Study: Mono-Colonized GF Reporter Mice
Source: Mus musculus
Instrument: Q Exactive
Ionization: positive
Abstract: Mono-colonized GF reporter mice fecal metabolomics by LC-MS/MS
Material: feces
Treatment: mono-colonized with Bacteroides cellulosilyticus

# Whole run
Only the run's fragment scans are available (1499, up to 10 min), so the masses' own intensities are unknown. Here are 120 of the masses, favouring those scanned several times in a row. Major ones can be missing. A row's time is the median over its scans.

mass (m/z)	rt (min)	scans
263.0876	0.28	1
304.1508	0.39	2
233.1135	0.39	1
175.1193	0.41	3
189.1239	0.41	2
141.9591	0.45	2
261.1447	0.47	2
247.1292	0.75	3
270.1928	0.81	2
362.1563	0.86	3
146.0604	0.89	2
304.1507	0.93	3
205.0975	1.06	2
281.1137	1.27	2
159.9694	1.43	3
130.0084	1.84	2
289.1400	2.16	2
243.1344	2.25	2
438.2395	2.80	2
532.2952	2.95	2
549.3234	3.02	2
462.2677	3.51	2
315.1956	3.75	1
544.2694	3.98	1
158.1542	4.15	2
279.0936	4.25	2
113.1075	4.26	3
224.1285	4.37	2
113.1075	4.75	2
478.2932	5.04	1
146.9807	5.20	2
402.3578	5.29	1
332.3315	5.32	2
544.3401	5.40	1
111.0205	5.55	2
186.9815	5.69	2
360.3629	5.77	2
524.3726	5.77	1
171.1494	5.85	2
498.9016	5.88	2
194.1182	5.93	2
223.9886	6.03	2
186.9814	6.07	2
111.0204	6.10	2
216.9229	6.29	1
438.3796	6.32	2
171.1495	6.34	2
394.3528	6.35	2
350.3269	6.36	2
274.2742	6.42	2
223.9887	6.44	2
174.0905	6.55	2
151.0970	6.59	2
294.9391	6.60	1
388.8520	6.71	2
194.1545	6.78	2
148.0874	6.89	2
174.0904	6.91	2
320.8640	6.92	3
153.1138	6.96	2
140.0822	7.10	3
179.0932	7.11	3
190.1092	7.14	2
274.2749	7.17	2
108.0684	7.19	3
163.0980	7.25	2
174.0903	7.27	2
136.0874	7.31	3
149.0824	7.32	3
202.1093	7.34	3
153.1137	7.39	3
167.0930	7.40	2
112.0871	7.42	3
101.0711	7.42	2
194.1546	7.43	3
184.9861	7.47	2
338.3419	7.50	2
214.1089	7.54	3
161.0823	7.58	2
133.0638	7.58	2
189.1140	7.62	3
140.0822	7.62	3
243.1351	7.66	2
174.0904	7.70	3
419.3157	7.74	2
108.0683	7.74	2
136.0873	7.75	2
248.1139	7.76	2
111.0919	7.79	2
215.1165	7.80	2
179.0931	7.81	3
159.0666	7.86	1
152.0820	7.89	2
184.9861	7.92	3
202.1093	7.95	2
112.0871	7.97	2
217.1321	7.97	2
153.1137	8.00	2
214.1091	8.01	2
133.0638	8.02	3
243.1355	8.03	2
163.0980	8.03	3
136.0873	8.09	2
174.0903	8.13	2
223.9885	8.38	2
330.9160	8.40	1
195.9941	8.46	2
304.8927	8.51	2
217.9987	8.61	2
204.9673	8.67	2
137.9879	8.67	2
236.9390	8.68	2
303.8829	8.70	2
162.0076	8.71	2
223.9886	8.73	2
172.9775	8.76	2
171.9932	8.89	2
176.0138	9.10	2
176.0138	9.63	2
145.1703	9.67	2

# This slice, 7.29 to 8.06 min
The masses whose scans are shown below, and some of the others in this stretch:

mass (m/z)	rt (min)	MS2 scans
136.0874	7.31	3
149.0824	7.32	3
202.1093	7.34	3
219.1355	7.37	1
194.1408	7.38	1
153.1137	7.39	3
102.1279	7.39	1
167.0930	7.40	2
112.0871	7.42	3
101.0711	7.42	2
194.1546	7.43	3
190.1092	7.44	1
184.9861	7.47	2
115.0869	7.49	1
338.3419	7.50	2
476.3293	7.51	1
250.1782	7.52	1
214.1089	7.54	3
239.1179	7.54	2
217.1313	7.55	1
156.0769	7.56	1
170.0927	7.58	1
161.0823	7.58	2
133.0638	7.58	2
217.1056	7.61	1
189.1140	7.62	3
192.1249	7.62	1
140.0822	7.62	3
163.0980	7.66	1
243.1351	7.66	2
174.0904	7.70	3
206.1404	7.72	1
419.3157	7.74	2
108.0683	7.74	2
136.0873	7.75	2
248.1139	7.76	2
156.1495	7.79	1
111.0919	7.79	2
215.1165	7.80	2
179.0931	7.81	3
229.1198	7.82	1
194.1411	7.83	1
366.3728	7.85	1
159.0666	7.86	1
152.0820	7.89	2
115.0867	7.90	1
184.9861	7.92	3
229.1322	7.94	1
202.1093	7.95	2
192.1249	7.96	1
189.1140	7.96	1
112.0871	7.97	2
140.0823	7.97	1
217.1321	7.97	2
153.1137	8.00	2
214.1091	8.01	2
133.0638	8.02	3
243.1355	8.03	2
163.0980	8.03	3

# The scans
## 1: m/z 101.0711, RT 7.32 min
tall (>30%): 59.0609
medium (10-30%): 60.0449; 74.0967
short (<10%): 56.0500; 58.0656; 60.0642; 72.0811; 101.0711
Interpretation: C4H9N2O+; most likely C4H8N2O as [M+H]+. No structure assigned. Confidence 0.79.
Peaks: 58.0656 C3H8N+ (loss of HNCO); 59.0609 C2H7N2+ (loss of C2H2O); 60.0449 C2H6NO+ (loss of C2H3N); 101.0711 precursor

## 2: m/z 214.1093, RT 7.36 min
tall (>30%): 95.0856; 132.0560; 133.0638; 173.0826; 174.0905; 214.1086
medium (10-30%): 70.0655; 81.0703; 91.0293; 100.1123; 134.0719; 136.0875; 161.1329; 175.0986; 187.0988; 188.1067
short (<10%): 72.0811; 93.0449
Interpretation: Best ion formula, uncertain: C11H12N5+. Confidence 0.57.
Peaks: 70.0655 C4H8N+; 81.0703 C6H9+; 91.0293 C5H3N2+; 93.0449 C5H5N2+; 132.0560 C7H6N3+ (loss of C4H6N2); 133.0638 C7H7N3+•; 134.0719 C7H8N3+ (loss of C4H4N2); 136.0875 C7H10N3+ (loss of C4H2N2); 173.0826 C9H9N4+ (loss of C2H3N); 174.0905 C9H10N4+•; 175.0986 C9H11N4+ (loss of C2HN); 187.0988 C10H11N4+ (loss of HCN); 188.1067 C10H12N4+•; 214.1086 precursor

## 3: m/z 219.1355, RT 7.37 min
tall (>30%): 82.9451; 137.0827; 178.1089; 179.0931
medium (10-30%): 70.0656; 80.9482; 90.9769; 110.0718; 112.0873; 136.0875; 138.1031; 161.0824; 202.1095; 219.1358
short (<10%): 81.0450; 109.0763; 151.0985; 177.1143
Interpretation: Ion formula C10H15N6+; adduct and structure open. This scan alone may not settle the call. Some main peaks are unassigned, so the spectrum may be mixed.

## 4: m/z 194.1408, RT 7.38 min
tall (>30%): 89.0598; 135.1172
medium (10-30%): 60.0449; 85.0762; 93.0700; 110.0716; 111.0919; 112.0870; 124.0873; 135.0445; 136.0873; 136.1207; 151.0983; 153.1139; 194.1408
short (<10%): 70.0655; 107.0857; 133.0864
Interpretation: Ion formula C9H16N5+; adduct and structure open. This ion alone may not settle the call.

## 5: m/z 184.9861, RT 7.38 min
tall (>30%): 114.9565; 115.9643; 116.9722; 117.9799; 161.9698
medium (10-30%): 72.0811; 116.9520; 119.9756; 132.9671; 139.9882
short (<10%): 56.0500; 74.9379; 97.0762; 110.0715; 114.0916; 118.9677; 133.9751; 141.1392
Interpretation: Likely inorganic or metal-containing ion. This scan alone may not settle the call. Confidence 0.78.

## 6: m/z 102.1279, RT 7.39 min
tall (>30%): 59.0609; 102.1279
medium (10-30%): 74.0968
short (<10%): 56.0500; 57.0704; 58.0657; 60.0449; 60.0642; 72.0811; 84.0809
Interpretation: Ion formula C6H16N+; adduct and structure open.

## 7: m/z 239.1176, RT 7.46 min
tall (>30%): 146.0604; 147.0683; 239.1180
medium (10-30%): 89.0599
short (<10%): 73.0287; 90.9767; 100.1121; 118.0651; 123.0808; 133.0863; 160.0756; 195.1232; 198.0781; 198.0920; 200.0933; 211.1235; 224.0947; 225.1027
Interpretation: C15H15N2O+; most likely C15H14N2O as [M+H]+. No structure assigned. This scan alone may not settle the call. Confidence 0.72.
Peaks: 118.0651 C8H8N+; 123.0808 C8H11O+; 146.0604 C9H8NO+ (loss of C6H7N); 147.0683 C9H9NO+•; 160.0756 C10H10NO+ (loss of C5H5N); 198.0920 C13H12NO+ (loss of C2H3N); 211.1235 C14H15N2+ (loss of CO); 224.0947 C14H12N2O+•; 225.1027 C14H13N2O+ (loss of CH2); 239.1180 precursor

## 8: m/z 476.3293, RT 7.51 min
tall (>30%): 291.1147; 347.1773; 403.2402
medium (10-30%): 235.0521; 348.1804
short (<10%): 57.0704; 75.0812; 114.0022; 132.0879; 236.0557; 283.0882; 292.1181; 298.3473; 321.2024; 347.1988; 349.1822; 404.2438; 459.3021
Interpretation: [M+NH4]+ of C28H43O3P; best candidate, uncertain: bis(2,4-ditert-butylphenyl) hydrogen phosphite, CC(C)(C)c1ccc(OP(O)Oc2ccc(C(C)(C)C)cc2C(C)(C)C)c(C(C)(C)C)c1. Confidence 0.58. Class: Benzene and substituted derivatives.
Candidates for C28H43O3P [M+NH4]+, with the chance of each: bis(2,4-ditert-butylphenyl) hydrogen phosphite, CC(C)(C)c1ccc(OP(O)Oc2ccc(C(C)(C)C)cc2C(C)(C)C)c(C(C)(C)C)c1, p=58%; none of these, p=42%
Peaks: 57.0704 C4H9+; 235.0521 C12H12O3P+; 291.1147 C16H20O3P+; 347.1773 C20H28O3P+; 403.2402 C24H36O3P+ (loss of C4H11N); 459.3021 C28H44O3P+ (loss of NH3)

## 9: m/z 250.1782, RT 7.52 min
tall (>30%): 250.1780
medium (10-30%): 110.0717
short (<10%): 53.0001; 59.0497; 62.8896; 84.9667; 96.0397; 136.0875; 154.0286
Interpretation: Best ion formula, uncertain: C13H25NNaO2+. This ion alone may not settle the call.

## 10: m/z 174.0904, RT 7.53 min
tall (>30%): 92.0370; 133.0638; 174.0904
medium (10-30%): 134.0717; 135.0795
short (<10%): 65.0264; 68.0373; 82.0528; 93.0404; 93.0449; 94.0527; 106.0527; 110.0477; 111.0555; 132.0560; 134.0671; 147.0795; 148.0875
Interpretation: Mass differences fit HCN to 147.0795. Fragments with one fitting formula: 134.0717 C7H8N3+, 132.0560 C7H6N3+. Formula: undetermined. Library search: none.

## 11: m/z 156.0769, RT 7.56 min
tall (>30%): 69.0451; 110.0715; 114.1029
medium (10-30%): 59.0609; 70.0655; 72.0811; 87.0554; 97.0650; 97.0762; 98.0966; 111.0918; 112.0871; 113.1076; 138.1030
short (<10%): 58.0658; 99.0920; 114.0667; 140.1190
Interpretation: [M+H]+ of C6H9N3O2; best candidate, uncertain: histidine, NC(Cc1c[nH]cn1)C(=O)O. Confidence 0.62.
Candidates for C6H9N3O2 [M+H]+, with the chance of each: histidine, NC(Cc1c[nH]cn1)C(=O)O, p=62%; none of these, p=38%
Peaks: 58.0658 C3H8N+ (loss of C3H2N2O2); 59.0609 C2H7N2+ (loss of C4H3NO2); 69.0451 C3H5N2+ (loss of C3H5NO2); 70.0655 C4H8N+ (loss of C2H2N2O2); 72.0811 C4H10N+ (loss of C2N2O2); 87.0554 C3H7N2O+ (loss of C3H3NO); 97.0762 C5H9N2+ (loss of CHNO2); 110.0715 C5H8N3+ (loss of CH2O2); 112.0871 C5H10N3+ (loss of CO2); 114.0667 C4H8N3O+ (loss of C2H2O)

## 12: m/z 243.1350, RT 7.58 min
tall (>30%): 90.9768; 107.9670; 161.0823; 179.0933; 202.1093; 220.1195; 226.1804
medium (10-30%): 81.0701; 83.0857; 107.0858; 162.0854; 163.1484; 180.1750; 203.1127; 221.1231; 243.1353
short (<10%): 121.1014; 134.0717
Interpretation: Best ion formula, uncertain: C12H15N6+. This ion alone may not settle the call. Some main peaks are unassigned, so the spectrum may be mixed.

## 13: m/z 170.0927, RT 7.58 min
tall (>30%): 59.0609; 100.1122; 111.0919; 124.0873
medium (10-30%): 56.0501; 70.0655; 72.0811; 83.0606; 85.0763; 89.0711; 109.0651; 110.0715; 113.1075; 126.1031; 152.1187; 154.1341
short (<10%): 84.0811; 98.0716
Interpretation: C7H12N3O2+; most likely C7H11N3O2 as [M+H]+. No structure assigned. Confidence 0.79.
Candidates, with the chance of each: 1-Methyl-L-histidine, Cn1cnc(CC(N)C(=O)O)c1 as [M+H]+, p=6%; 3-methylhistidine, C[n+]1c[nH]cc1CC(N)C(=O)O as [M+H]+, p=6%; 2-(1H-imidazol-5-ylmethylamino)propanoic acid, CC(NCc1cnc[nH]1)C(=O)O as [M+H]+, p=4%; none of these, p=84%
Peaks: 56.0501 C3H6N+; 59.0609 C2H7N2+; 70.0655 C4H8N+; 72.0811 C4H10N+ (loss of C3H2N2O2); 83.0606 C4H7N2+ (loss of C3H5NO2); 84.0811 C5H10N+ (loss of C2H2N2O2); 85.0763 C4H9N2+ (loss of C3H3NO2); 89.0711 C3H9N2O+ (loss of C4H3NO); 98.0716 C4H8N3+ (loss of C3H4O2); 110.0715 C5H8N3+ (loss of C2H4O2); 111.0919 C6H11N2+ (loss of CHNO2); 124.0873 C6H10N3+ (loss of CH2O2); 126.1031 C6H12N3+ (loss of CO2)

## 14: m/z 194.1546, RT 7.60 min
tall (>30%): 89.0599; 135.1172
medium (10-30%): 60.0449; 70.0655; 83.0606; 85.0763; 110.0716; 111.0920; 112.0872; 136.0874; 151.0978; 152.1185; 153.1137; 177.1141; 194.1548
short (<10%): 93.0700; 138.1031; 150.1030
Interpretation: Best ion formula, uncertain: C12H20NO+. The call may need more than this one scan.

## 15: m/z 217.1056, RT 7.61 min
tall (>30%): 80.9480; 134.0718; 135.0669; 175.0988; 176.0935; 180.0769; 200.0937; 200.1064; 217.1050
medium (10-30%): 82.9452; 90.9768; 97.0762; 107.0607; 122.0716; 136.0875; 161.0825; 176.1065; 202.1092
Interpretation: Fragments with one fitting formula: 161.0825 C8H9N4+, 136.0875 C7H10N3+, 135.0669 C6H7N4+, 134.0718 C7H8N3+, 122.0716 C6H8N3+, 107.0607 C6H7N2+, 97.0762 C5H9N2+. Formula: undetermined. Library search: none.

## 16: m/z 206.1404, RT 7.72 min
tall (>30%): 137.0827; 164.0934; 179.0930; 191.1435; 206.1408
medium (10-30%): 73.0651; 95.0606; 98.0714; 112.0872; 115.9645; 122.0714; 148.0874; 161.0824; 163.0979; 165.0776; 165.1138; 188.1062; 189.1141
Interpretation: Best ion formula, uncertain: C10H16N5+. Confidence 0.68.
Peaks: 95.0606 C5H7N2+; 98.0714 C4H8N3+; 112.0872 C5H10N3+ (loss of C5H6N2); 122.0714 C6H8N3+ (loss of C4H8N2); 137.0827 C6H9N4+ (loss of C4H7N); 148.0874 C8H10N3+ (loss of C2H6N2); 161.0824 C8H9N4+ (loss of C2H7N); 163.0979 C8H11N4+ (loss of C2H5N); 164.0934 C7H10N5+ (loss of C3H6); 165.1138 C8H13N4+ (loss of C2H3N); 188.1062 C10H12N4+•; 189.1141 C10H13N4+ (loss of NH3); 206.1408 precursor

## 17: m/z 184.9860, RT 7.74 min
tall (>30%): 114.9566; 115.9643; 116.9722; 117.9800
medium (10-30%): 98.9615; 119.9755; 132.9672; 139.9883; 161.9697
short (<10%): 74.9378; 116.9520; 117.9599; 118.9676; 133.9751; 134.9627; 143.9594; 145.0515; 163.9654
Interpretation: Likely inorganic or metal-containing ion. Confidence 0.80.

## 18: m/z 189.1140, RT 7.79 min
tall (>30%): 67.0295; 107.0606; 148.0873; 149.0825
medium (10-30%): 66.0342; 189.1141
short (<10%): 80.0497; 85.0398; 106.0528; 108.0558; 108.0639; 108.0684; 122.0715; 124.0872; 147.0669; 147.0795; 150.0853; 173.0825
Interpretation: Best ion formula, uncertain: C10H13N4+. This scan alone may not settle the call. Confidence 0.89.
Peaks: 66.0342 C4H4N+; 67.0295 C3H3N2+; 80.0497 C5H6N+; 107.0606 C6H7N2+ (loss of C4H6N2); 108.0558 C5H6N3+ (loss of C5H7N); 124.0872 C6H10N3+ (loss of C4H3N); 147.0669 C7H7N4+ (loss of C3H6); 148.0873 C8H10N3+ (loss of C2H3N); 149.0825 C7H9N4+ (loss of C3H4); 173.0825 C9H9N4+ (loss of CH4); 189.1141 precursor

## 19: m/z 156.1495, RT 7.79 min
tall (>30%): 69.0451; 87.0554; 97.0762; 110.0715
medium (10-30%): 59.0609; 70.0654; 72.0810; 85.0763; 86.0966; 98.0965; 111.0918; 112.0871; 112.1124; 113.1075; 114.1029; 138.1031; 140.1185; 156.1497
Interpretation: C8H18N3+; most likely C8H17N3 as [M+H]+. No structure assigned. Confidence 0.84.
Peaks: 59.0609 C2H7N2+ (loss of C6H11N); 69.0451 C3H5N2+ (loss of C5H13N); 70.0654 C4H8N+ (loss of C4H10N2); 72.0810 C4H10N+ (loss of C4H8N2); 85.0763 C4H9N2+ (loss of C4H9N); 86.0966 C5H12N+ (loss of C3H6N2); 97.0762 C5H9N2+ (loss of C3H9N); 98.0965 C6H12N+ (loss of C2H6N2); 111.0918 C6H11N2+ (loss of C2H7N); 112.0871 C5H10N3+ (loss of C3H8); 112.1124 C7H14N+ (loss of CH4N2); 113.1075 C6H13N2+ (loss of C2H5N); 114.1029 C5H12N3+ (loss of C3H6); 140.1185 C7H14N3+ (loss of CH4); 156.1497 precursor

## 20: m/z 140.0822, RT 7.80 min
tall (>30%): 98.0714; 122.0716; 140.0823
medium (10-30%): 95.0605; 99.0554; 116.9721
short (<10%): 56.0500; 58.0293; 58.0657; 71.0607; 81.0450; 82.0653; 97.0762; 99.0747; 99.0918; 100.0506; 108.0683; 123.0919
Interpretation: C6H10N3O+; most likely C6H9N3O as [M+H]+. No structure assigned. Confidence 0.85.
Peaks: 56.0500 C3H6N+ (loss of C3H4N2O); 58.0293 C2H4NO+ (loss of C4H6N2); 58.0657 C3H8N+ (loss of C3H2N2O); 71.0607 C3H7N2+ (loss of C3H3NO); 81.0450 C4H5N2+ (loss of C2H5NO); 82.0653 C5H8N+ (loss of CH2N2O); 95.0605 C5H7N2+ (loss of CH3NO); 97.0762 C5H9N2+ (loss of HNCO); 98.0714 C4H8N3+ (loss of C2H2O); 99.0554 C4H7N2O+ (loss of C2H3N); 100.0506 C3H6N3O+ (loss of C3H4); 122.0716 C6H8N3+ (loss of H2O); 140.0823 precursor

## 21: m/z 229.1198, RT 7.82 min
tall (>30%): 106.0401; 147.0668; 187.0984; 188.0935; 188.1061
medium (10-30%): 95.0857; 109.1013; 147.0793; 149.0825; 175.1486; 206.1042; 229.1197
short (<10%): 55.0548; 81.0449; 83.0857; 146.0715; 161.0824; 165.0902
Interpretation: Best ion formula, uncertain: C11H13N6+. The call may need more than this one scan. Confidence 0.68.
Peaks: 55.0548 C4H7+; 81.0449 C4H5N2+; 95.0857 C7H11+; 106.0401 C5H4N3+; 146.0715 C8H8N3+ (loss of C3H5N3); 147.0668 C7H7N4+ (loss of C4H6N2); 147.0793 C8H9N3+•; 149.0825 C7H9N4+ (loss of C4H4N2); 161.0824 C8H9N4+ (loss of C3H4N2); 187.0984 C10H11N4+ (loss of CH2N2); 188.0935 C9H10N5+ (loss of C2H3N); 188.1061 C10H12N4+•; 229.1197 precursor

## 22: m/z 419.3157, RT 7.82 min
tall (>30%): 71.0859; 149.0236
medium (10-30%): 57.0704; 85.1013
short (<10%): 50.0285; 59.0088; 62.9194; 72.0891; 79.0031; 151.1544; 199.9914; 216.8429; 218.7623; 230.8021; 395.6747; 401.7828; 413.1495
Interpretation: Candidate ion formulas, none certain: C26H43O4+ 0.82. The first would be C26H42O4 as [M+H]+. Under C26H43O4+: fragment formulas: 149.0236 C8H5O3+, 85.1013 C6H13+, 71.0859 C5H11+, 57.0704 C4H9+. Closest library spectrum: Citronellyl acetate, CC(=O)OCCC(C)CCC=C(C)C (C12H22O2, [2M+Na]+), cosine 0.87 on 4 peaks; too weak to name it.

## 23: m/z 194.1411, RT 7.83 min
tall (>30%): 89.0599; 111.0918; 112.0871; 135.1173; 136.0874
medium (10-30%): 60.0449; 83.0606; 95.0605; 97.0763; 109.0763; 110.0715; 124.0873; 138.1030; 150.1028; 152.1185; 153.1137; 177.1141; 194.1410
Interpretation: Best ion formula, uncertain: C9H16N5+. The call may need more than this one scan. Confidence 0.67.
Peaks: 83.0606 C4H7N2+; 95.0605 C5H7N2+ (loss of C4H9N3); 97.0763 C5H9N2+ (loss of C4H7N3); 109.0763 C6H9N2+ (loss of C3H7N3); 110.0715 C5H8N3+ (loss of C4H8N2); 111.0918 C6H11N2+ (loss of C3H5N3); 112.0871 C5H10N3+ (loss of C4H6N2); 124.0873 C6H10N3+ (loss of C3H6N2); 136.0874 C7H10N3+ (loss of C2H6N2); 138.1030 C7H12N3+ (loss of C2H4N2); 150.1028 C8H12N3+ (loss of CH4N2); 152.1185 C8H14N3+ (loss of CH2N2); 153.1137 C7H13N4+ (loss of C2H3N); 194.1410 precursor

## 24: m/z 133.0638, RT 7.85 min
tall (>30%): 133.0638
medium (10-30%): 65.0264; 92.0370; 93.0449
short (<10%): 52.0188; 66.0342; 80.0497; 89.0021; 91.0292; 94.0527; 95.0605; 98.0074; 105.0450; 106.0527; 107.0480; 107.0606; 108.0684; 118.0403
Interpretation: Mass differences fit HCN to 106.0527. Fragments with one fitting formula: 118.0403 C6H4N3+, 105.0450 C6H5N2+, 93.0449 C5H5N2+, 91.0292 C5H3N2+, 66.0342 C4H4N+. Formula: undetermined. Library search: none.

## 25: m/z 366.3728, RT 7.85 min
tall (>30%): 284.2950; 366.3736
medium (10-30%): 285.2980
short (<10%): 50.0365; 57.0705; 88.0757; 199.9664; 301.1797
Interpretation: [M+H]+ of C24H47NO; probably N-cyclohexyloctadecanamide, CCCCCCCCCCCCCCCCCC(=O)NC1CCCCC1 or a near isomer. Confidence 0.77. Class: Fatty Acyls.
Peaks: 284.2950 C18H38NO+ (loss of C6H10); 366.3736 precursor

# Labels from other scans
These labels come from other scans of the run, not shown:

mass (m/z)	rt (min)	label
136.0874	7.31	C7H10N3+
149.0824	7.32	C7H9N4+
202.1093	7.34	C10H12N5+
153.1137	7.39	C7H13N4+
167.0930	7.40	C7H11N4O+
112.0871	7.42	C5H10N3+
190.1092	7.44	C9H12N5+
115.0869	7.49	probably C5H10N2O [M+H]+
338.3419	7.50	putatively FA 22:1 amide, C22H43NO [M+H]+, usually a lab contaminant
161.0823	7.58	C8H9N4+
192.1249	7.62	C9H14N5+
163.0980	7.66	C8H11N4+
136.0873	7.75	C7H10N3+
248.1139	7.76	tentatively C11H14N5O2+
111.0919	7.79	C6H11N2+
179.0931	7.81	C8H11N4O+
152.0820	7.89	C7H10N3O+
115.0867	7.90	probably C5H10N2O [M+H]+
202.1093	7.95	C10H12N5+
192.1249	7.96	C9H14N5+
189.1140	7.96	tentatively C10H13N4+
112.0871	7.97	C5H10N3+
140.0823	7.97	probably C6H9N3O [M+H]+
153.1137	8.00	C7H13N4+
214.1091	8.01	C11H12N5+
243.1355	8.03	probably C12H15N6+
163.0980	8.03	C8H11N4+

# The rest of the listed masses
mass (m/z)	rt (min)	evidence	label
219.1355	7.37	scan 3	probably C10H15N6+ (the spectrum may be mixed)
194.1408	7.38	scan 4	probably C9H16N5+
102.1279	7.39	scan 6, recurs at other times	probably C6H16N+ (perhaps background, or a peak's tail)
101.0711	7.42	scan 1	probably C4H8N2O [M+H]+
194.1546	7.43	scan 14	tentatively C12H20NO+
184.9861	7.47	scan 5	probably an inorganic or metal-containing ion
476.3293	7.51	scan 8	tentatively bis(2,4-ditert-butylphenyl) hydrogen phosphite, C28H43O3P [M+NH4]+, usually a lab contaminant
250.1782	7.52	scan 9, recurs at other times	tentatively C13H25NNaO2+ (perhaps background, or a peak's tail)
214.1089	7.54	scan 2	tentatively C11H12N5+
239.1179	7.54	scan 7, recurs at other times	probably C15H14N2O [M+H]+ (perhaps background, or a peak's tail)
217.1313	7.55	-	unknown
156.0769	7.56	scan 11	tentatively histidine, C6H9N3O2 [M+H]+
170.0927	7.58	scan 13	probably C7H11N3O2 [M+H]+
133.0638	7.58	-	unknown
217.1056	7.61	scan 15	unknown
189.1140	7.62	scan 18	tentatively C10H13N4+
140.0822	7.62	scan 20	probably C6H9N3O [M+H]+
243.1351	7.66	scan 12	tentatively C12H15N6+ (the spectrum may be mixed)
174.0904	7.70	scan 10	unknown
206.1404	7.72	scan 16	tentatively C10H16N5+
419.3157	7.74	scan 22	unknown
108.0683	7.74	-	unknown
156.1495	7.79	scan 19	probably C8H17N3 [M+H]+
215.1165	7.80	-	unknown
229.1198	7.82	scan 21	tentatively C11H13N6+
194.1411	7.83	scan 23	tentatively C9H16N5+
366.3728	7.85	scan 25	likely N-cyclohexyloctadecanamide or an isomer, C24H47NO [M+H]+, usually a lab contaminant
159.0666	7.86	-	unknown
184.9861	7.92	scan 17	probably an inorganic or metal-containing ion
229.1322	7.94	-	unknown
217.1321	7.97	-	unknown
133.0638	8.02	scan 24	unknown